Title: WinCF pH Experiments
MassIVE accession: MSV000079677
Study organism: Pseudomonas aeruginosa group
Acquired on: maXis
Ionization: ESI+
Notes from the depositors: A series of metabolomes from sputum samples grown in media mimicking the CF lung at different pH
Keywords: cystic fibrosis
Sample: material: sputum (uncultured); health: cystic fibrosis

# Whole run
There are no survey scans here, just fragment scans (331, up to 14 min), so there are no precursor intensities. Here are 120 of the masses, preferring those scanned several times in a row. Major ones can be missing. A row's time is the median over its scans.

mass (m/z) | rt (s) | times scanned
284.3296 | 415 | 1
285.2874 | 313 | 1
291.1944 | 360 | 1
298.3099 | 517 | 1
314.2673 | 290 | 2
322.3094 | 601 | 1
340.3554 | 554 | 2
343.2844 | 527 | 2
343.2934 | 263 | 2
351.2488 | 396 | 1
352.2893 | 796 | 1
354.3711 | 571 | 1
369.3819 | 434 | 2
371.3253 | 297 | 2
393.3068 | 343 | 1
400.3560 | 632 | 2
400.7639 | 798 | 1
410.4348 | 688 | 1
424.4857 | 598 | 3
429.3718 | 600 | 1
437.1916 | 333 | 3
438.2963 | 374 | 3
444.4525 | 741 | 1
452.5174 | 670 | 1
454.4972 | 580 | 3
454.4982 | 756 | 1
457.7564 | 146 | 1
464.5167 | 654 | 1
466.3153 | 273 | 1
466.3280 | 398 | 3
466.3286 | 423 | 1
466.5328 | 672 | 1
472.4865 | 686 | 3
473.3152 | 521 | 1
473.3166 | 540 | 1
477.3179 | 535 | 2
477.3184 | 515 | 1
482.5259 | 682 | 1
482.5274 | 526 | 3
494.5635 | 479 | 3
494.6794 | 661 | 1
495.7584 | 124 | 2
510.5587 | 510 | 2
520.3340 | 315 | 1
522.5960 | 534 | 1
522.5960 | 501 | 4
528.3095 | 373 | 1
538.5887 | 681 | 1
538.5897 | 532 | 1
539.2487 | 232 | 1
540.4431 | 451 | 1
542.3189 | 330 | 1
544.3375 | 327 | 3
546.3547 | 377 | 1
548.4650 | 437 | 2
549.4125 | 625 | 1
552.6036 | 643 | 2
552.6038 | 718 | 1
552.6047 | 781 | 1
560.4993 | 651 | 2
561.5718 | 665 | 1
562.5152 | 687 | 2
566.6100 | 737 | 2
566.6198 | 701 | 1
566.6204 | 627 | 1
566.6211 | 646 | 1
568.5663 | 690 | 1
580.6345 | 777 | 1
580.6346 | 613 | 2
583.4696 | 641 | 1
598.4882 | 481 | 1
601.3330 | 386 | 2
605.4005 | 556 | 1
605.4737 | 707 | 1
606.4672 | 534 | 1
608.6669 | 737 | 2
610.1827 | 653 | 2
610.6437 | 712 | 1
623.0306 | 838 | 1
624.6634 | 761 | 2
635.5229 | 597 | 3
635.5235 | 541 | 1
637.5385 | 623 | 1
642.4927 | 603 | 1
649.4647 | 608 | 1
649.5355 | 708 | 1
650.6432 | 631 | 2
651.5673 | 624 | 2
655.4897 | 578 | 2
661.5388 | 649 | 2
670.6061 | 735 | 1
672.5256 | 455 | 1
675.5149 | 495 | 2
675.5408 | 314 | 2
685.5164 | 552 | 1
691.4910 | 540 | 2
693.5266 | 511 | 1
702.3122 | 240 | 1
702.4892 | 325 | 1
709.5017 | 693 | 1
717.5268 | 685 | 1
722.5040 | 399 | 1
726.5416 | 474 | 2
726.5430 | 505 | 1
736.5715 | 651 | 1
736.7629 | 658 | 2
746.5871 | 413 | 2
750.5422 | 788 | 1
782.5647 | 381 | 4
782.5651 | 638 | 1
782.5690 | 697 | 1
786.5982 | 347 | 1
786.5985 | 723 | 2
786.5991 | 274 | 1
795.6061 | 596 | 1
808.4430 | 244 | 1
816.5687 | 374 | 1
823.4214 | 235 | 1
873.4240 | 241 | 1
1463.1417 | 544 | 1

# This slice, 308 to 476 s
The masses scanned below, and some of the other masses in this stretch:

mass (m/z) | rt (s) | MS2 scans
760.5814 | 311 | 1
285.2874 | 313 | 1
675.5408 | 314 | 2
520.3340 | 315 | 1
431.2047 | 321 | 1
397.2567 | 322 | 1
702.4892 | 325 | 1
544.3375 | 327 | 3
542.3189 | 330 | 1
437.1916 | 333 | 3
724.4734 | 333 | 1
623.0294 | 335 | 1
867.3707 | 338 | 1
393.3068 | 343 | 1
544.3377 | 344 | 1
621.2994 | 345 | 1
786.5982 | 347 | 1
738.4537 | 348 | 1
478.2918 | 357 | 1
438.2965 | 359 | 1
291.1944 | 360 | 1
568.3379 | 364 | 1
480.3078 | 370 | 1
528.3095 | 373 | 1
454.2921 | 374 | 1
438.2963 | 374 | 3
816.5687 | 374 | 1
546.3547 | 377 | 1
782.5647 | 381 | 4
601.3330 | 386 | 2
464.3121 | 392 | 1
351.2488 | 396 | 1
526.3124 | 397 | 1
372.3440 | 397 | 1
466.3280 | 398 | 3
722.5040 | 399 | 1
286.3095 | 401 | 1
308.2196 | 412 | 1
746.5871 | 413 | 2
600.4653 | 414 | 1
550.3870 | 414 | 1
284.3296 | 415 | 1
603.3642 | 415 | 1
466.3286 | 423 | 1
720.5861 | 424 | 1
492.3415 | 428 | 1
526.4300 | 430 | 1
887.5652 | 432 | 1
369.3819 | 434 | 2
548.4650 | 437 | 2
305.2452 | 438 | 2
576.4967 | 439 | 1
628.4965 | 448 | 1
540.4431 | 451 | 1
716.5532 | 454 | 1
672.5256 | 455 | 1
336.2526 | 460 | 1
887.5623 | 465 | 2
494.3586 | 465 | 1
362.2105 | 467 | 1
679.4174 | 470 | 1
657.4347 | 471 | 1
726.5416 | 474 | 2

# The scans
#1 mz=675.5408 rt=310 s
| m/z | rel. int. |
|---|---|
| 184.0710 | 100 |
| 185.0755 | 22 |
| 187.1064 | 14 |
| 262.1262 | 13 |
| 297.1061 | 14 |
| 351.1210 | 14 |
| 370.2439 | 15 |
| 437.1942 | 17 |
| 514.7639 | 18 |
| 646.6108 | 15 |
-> Tentative composition C37H76N2O6P+. Some main peaks are unassigned, so the spectrum may be mixed.

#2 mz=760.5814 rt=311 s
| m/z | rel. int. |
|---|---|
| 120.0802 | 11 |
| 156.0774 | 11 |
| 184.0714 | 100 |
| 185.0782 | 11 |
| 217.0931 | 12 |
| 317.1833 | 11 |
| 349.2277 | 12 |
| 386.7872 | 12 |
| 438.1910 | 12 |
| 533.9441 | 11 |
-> Lipid: PC 34:1 (C42H82NO8P, [M+H]+). Sum composition; the individual chains are not resolved.

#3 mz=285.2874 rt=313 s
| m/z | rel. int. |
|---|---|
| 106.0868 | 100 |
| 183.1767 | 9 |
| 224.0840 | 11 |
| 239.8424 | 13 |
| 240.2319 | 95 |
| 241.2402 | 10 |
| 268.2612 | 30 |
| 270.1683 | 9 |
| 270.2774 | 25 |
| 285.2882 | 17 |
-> Losses from the precursor: NH3 to 268.2612. No formula scored well. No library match.

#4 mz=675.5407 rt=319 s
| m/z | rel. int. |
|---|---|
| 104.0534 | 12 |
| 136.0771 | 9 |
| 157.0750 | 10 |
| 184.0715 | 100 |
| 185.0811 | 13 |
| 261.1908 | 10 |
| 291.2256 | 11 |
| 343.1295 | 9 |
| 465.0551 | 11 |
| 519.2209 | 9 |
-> Level 3: SM 32:1;O2 | C37H75N2O6P | [M+H]+.

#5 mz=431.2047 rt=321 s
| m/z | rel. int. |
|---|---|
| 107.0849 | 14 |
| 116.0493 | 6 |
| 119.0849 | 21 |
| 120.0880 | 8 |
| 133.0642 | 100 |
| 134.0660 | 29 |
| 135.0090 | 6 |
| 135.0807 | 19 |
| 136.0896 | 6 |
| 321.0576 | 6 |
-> Small ions: 135.0807 C9H11O+, 119.0849 C9H11+, 116.0493 C8H6N+, 107.0849 C8H11+. No formula scored well. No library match.

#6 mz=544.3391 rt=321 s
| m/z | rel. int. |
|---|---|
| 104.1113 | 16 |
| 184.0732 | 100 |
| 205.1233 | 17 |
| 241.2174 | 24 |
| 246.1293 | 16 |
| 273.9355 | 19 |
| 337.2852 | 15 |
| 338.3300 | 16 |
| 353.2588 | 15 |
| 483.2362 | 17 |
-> Tentative composition C28H51NO7P+.

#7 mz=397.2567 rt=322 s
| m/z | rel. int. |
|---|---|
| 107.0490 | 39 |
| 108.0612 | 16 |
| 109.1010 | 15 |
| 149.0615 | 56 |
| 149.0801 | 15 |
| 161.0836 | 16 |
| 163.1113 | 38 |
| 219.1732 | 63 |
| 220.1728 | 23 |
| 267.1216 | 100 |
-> [M+H]+ of C22H36O6, probably CC(C)(C)c1cc(CCC(=O)OCC(CO)(CO)CO)cc(C(C)(C)C)c1O. Some main peaks are unassigned, so the spectrum may be mixed.

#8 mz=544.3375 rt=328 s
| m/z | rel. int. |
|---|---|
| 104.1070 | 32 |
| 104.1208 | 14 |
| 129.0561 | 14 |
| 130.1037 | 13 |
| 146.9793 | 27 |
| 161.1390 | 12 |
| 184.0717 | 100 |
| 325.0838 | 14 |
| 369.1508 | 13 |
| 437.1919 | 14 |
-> Tentative composition C28H51NO7P+. A better scan would help confirm this.

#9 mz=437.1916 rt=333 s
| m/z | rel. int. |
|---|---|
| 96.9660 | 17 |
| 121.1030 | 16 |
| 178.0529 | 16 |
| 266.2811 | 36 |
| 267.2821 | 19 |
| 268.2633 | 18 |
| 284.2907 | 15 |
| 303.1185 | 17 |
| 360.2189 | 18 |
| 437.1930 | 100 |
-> Tentative composition C24H30NaO6+. A better scan would help confirm this. Some main peaks are unassigned, so the spectrum may be mixed.

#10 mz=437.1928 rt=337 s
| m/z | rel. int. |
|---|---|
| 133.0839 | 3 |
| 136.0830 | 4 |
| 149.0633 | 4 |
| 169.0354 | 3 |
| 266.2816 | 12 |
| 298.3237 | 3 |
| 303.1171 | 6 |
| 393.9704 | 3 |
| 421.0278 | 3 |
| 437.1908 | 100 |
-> Tentative composition C24H30NaO6+. A better scan would help confirm this.

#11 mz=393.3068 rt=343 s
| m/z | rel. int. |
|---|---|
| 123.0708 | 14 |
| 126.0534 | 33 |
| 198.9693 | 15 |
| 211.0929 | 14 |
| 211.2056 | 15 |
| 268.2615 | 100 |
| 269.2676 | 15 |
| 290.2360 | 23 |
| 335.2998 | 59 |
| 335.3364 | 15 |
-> Tentative composition C21H42N2NaO3+. Another ion of the same compound would help confirm this. Some main peaks are unassigned, so the spectrum may be mixed.

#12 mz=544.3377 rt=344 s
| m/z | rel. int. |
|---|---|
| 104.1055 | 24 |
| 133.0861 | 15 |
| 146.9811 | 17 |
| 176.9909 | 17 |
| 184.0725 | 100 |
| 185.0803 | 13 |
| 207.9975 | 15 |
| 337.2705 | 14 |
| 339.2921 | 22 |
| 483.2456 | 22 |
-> Tentative composition C28H51NO7P+. A better scan would help confirm this. Estimated probability 0.80.

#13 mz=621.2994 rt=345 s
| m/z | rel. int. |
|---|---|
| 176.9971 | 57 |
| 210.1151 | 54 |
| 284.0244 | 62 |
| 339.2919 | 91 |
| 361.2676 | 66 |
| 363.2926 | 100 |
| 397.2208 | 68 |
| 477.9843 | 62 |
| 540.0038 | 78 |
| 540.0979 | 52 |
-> Tentative composition C29H50O12P+. This spectrum alone may not be enough to confirm it. Some main peaks are unassigned, so the spectrum may be mixed.

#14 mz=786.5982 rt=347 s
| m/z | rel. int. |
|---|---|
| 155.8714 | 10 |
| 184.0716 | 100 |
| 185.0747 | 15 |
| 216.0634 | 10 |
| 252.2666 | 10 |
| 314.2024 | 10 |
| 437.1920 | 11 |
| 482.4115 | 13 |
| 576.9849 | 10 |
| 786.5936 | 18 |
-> [M+H]+ of PC 36:2, C44H84NO8P (rule-based lipid annotation).

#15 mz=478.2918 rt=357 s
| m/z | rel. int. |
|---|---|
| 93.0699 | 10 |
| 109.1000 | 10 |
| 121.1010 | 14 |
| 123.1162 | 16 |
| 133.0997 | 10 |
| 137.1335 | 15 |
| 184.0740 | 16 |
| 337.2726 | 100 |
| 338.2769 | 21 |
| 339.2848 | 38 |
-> The ion is C23H45NO7P+. Estimated probability 0.99. Likely class: Glycerophospholipids.

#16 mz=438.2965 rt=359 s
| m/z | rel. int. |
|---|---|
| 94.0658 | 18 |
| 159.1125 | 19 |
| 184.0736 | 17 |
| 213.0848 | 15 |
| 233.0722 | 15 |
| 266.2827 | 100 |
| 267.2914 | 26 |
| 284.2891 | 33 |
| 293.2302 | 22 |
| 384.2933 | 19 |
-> Tentative composition C21H45NO6P+. A better scan would help confirm this.

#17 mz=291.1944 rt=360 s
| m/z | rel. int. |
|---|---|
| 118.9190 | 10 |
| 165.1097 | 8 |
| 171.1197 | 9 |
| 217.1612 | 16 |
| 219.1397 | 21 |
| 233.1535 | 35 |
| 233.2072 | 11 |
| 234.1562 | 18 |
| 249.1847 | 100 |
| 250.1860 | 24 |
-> Losses from the precursor: C2H2O to 249.1847. Tentative composition C18H27O3+. Estimated probability 0.69.
Ranked candidates for C18H26O3 [M+H]+: Inocoterone acetate, CCC1=C2CCC3(C)C(OC(C)=O)CCC3C2CCC1=O: 0.20; other: 0.80

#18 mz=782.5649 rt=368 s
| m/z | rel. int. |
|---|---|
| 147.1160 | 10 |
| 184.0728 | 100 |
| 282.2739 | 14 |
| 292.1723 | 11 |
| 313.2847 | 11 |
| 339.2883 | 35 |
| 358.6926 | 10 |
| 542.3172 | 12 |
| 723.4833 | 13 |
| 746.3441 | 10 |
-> The ion is C42H82NNaO8P+. Another ion of the same compound would help confirm this. Estimated probability 0.93.

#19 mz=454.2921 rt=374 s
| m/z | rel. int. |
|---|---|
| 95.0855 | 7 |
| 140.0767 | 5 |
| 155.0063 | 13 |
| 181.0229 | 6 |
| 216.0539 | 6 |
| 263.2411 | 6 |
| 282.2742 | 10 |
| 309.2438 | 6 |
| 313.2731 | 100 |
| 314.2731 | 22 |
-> [M+H]+ of LPE 16:0, C21H44NO7P (rule-based lipid annotation).

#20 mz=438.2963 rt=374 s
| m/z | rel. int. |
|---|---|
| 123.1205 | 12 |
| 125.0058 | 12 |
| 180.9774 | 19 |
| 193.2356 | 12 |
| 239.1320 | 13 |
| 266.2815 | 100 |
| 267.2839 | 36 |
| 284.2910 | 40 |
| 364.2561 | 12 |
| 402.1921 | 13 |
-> Tentative composition C21H45NO6P+. A better scan would help confirm this.

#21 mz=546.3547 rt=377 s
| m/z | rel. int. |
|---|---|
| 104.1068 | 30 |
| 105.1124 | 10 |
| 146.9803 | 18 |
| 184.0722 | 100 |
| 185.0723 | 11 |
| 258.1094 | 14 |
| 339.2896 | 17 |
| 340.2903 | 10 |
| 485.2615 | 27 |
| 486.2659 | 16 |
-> Likely formula C28H52NO7P ([M+H]+, ion C28H53NO7P+). Estimated probability 0.84. Likely class: Glycerophospholipids.

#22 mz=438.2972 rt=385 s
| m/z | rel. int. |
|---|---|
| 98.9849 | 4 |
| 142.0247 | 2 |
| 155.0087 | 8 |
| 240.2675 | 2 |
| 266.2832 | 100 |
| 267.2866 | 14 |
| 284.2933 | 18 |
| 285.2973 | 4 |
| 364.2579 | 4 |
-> Likely formula C21H44NO6P ([M+H]+, ion C21H45NO6P+). A better scan would help confirm this. Estimated probability 0.81.

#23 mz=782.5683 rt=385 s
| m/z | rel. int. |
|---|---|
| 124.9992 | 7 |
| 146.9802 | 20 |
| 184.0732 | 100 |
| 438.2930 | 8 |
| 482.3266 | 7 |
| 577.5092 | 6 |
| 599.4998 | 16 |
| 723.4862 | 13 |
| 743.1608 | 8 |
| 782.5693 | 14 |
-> Likely formula C44H80NO8P ([M+H]+, ion C44H81NO8P+). Estimated probability 0.75. Likely class: Glycerophospholipids.

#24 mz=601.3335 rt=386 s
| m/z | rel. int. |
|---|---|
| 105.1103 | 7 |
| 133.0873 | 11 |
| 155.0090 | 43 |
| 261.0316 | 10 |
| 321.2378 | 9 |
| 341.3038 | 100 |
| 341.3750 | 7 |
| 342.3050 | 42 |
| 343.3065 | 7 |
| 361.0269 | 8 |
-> Likely the lipid LPI 18:0 (C27H53O12P, [M+H]+). A better scan would help confirm this. Estimated probability 0.70.

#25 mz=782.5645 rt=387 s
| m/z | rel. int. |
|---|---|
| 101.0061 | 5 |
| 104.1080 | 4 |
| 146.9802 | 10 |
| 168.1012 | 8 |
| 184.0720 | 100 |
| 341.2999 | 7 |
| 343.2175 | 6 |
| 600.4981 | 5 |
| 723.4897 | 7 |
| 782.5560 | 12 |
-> Tentative composition C42H82NNaO8P+. Estimated probability 0.87. Likely class: Glycerophospholipids.

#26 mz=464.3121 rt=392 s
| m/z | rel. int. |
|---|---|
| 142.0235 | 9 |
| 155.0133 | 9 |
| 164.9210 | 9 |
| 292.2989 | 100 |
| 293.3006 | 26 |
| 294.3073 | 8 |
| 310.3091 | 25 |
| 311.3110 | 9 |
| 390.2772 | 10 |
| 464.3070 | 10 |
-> Likely formula C23H46NO6P ([M+H]+, ion C23H47NO6P+). Estimated probability 0.82. Likely class: Glycerophospholipids.

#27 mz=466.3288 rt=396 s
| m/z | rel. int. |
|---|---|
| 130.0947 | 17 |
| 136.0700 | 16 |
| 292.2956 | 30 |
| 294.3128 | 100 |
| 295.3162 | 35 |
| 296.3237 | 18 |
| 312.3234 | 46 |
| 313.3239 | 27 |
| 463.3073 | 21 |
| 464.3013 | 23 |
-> The ion is C23H49NO6P+.

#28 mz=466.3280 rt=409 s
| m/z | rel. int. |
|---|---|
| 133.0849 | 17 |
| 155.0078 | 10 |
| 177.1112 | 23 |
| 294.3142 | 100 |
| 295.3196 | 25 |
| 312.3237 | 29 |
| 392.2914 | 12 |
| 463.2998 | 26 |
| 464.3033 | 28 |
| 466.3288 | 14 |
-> Likely the lipid LPE O-18:1 (C23H48NO6P, [M+H]+). Estimated probability 0.75.

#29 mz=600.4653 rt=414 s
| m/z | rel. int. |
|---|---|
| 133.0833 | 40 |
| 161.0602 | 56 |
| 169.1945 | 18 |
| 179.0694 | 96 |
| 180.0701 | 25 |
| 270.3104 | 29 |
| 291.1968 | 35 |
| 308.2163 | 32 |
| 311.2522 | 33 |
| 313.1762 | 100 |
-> Tentative composition C30H66NO10+. A better scan would help confirm this.

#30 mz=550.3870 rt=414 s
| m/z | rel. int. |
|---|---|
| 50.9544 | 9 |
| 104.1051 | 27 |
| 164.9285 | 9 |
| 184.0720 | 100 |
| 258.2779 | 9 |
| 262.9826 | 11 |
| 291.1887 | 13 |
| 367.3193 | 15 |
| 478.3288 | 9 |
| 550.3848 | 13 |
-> A weak lead: LPC 20:1, C28H56NO7P, [M+H]+. Estimated probability 0.61.

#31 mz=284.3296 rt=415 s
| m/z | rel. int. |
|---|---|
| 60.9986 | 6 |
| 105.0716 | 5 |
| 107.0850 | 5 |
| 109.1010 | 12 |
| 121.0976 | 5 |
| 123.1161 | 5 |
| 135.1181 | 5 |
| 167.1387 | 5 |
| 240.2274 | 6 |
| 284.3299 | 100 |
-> No formula scored well. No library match.

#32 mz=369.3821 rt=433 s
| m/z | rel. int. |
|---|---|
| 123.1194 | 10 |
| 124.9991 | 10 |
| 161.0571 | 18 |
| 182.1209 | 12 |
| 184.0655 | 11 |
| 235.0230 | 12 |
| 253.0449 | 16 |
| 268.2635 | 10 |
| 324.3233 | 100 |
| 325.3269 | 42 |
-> Losses from the precursor: C2H7N to 324.3233. Tentative composition C23H49N2O+. A better scan would help confirm this. Some main peaks are unassigned, so the spectrum may be mixed.

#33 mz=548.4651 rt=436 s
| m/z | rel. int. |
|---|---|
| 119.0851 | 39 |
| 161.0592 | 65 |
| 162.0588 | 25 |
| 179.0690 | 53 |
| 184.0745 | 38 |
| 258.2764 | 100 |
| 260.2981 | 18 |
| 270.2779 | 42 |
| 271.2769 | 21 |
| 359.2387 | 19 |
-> Small ions: 119.0851 C9H11+. No formula scored well. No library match.

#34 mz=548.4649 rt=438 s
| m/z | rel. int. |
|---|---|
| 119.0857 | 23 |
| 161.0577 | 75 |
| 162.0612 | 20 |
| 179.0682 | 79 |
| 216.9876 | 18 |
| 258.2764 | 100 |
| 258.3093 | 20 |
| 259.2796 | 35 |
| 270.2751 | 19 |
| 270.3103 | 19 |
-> Tentative composition C34H62NO4+. A better scan would help confirm this. Some main peaks are unassigned, so the spectrum may be mixed.

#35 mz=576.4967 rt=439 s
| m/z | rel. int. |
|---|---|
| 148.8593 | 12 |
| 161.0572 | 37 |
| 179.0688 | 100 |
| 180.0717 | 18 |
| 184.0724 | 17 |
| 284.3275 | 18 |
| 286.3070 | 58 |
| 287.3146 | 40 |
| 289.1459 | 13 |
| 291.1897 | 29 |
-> No formula scored well. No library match.

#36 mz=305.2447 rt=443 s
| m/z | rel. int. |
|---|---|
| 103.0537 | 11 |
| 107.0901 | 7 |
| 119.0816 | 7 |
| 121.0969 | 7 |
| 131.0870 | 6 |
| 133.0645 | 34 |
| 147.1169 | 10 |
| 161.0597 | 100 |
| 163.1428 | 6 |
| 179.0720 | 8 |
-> Small ions: 121.0969 C4H13N2O2+, 103.0537 C8H7+. No formula scored well. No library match.

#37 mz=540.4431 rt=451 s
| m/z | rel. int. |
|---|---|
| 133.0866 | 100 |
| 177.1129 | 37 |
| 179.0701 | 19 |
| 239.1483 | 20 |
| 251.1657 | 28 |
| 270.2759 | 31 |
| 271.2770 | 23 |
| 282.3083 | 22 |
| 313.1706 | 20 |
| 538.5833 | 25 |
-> Tentative composition C28H62NO8+. A better scan would help confirm this.

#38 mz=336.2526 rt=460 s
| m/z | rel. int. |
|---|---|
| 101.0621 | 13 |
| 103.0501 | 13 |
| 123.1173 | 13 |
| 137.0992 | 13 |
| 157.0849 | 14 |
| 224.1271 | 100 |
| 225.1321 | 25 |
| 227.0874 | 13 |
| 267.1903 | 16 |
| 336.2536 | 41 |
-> Tentative composition C20H34NO3+.

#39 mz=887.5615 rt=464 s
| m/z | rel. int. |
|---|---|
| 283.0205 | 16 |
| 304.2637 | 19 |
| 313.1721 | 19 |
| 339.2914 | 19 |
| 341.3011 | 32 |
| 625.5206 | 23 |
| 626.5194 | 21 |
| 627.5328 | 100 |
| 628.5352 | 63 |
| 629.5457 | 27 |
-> Likely the lipid PI 38:4 (C47H83O13P, [M+H]+). Estimated probability 0.76.

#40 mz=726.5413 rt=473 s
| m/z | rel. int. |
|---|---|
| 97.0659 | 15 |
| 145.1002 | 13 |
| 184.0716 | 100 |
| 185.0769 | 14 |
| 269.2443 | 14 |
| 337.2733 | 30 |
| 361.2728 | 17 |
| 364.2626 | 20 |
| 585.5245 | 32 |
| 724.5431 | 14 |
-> Losses from the precursor: C2H8NO4P to 585.5245. Tentative composition C41H77NO7P+. Estimated probability 0.58. Likely class: Glycerophospholipids.

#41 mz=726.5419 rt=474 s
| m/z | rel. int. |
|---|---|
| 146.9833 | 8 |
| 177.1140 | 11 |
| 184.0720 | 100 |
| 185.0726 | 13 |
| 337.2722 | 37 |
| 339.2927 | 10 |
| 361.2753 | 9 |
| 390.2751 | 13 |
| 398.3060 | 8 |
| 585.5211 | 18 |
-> Losses from the precursor: C2H8NO4P to 585.5211. Tentative composition C41H77NO7P+. Estimated probability 0.75. Likely class: Glycerophospholipids.

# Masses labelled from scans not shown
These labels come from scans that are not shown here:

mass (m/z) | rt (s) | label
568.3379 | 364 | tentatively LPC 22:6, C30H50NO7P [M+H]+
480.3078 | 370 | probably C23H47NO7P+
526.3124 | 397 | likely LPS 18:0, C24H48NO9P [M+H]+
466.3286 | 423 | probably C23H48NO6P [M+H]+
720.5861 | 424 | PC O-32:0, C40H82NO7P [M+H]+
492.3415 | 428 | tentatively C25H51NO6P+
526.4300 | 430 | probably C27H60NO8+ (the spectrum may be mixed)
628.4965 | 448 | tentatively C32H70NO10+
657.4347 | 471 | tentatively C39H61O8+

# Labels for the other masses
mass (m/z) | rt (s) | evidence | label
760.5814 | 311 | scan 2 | PC 34:1, C42H82NO8P [M+H]+
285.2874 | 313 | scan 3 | unassigned
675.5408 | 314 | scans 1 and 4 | SM 32:1;O2, C37H75N2O6P [M+H]+
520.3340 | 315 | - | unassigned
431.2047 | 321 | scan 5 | unassigned
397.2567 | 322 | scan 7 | likely CC(C)(C)c1cc(CCC(=O)OCC(CO)(CO)CO)cc(C(C)(C)C)c1O, C22H36O6 [M+H]+ (the spectrum may be mixed), usually a lab contaminant
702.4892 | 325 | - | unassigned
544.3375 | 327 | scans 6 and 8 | tentatively C28H51NO7P+
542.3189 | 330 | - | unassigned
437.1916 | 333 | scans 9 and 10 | tentatively C24H30NaO6+ (the spectrum may be mixed)
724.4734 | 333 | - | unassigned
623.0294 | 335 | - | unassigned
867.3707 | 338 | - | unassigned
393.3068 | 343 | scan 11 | tentatively C21H42N2NaO3+ (the spectrum may be mixed)
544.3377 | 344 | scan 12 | tentatively C28H51NO7P+
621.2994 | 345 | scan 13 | tentatively C29H50O12P+ (the spectrum may be mixed)
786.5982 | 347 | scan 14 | PC 36:2, C44H84NO8P [M+H]+
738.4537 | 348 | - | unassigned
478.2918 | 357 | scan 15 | C23H45NO7P+
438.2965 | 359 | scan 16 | tentatively C21H45NO6P+
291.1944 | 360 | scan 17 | tentatively C18H27O3+
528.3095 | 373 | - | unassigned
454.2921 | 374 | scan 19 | LPE 16:0, C21H44NO7P [M+H]+
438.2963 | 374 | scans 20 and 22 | probably C21H44NO6P [M+H]+
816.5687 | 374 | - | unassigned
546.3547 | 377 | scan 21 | probably C28H52NO7P [M+H]+
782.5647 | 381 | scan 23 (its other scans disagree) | probably C44H80NO8P [M+H]+
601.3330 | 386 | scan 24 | likely LPI 18:0, C27H53O12P [M+H]+
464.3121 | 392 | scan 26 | probably C23H46NO6P [M+H]+
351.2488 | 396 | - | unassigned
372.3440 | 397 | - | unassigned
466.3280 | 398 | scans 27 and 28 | likely LPE O-18:1, C23H48NO6P [M+H]+
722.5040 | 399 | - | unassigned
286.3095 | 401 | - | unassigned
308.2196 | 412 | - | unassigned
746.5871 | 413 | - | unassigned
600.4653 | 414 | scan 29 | tentatively C30H66NO10+
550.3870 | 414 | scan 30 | tentatively LPC 20:1, C28H56NO7P [M+H]+
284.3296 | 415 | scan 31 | unassigned
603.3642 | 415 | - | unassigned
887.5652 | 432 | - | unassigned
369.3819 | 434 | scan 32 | tentatively C23H49N2O+ (the spectrum may be mixed)
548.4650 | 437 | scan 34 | tentatively C34H62NO4+ (the spectrum may be mixed)
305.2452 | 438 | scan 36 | unassigned
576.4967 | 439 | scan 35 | unassigned
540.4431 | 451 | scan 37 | tentatively C28H62NO8+
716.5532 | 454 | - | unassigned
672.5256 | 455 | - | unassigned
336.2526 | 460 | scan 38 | tentatively C20H34NO3+
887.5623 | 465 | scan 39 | likely PI 38:4, C47H83O13P [M+H]+
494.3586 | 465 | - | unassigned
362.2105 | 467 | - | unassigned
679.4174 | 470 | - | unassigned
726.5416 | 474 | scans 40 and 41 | tentatively C41H77NO7P+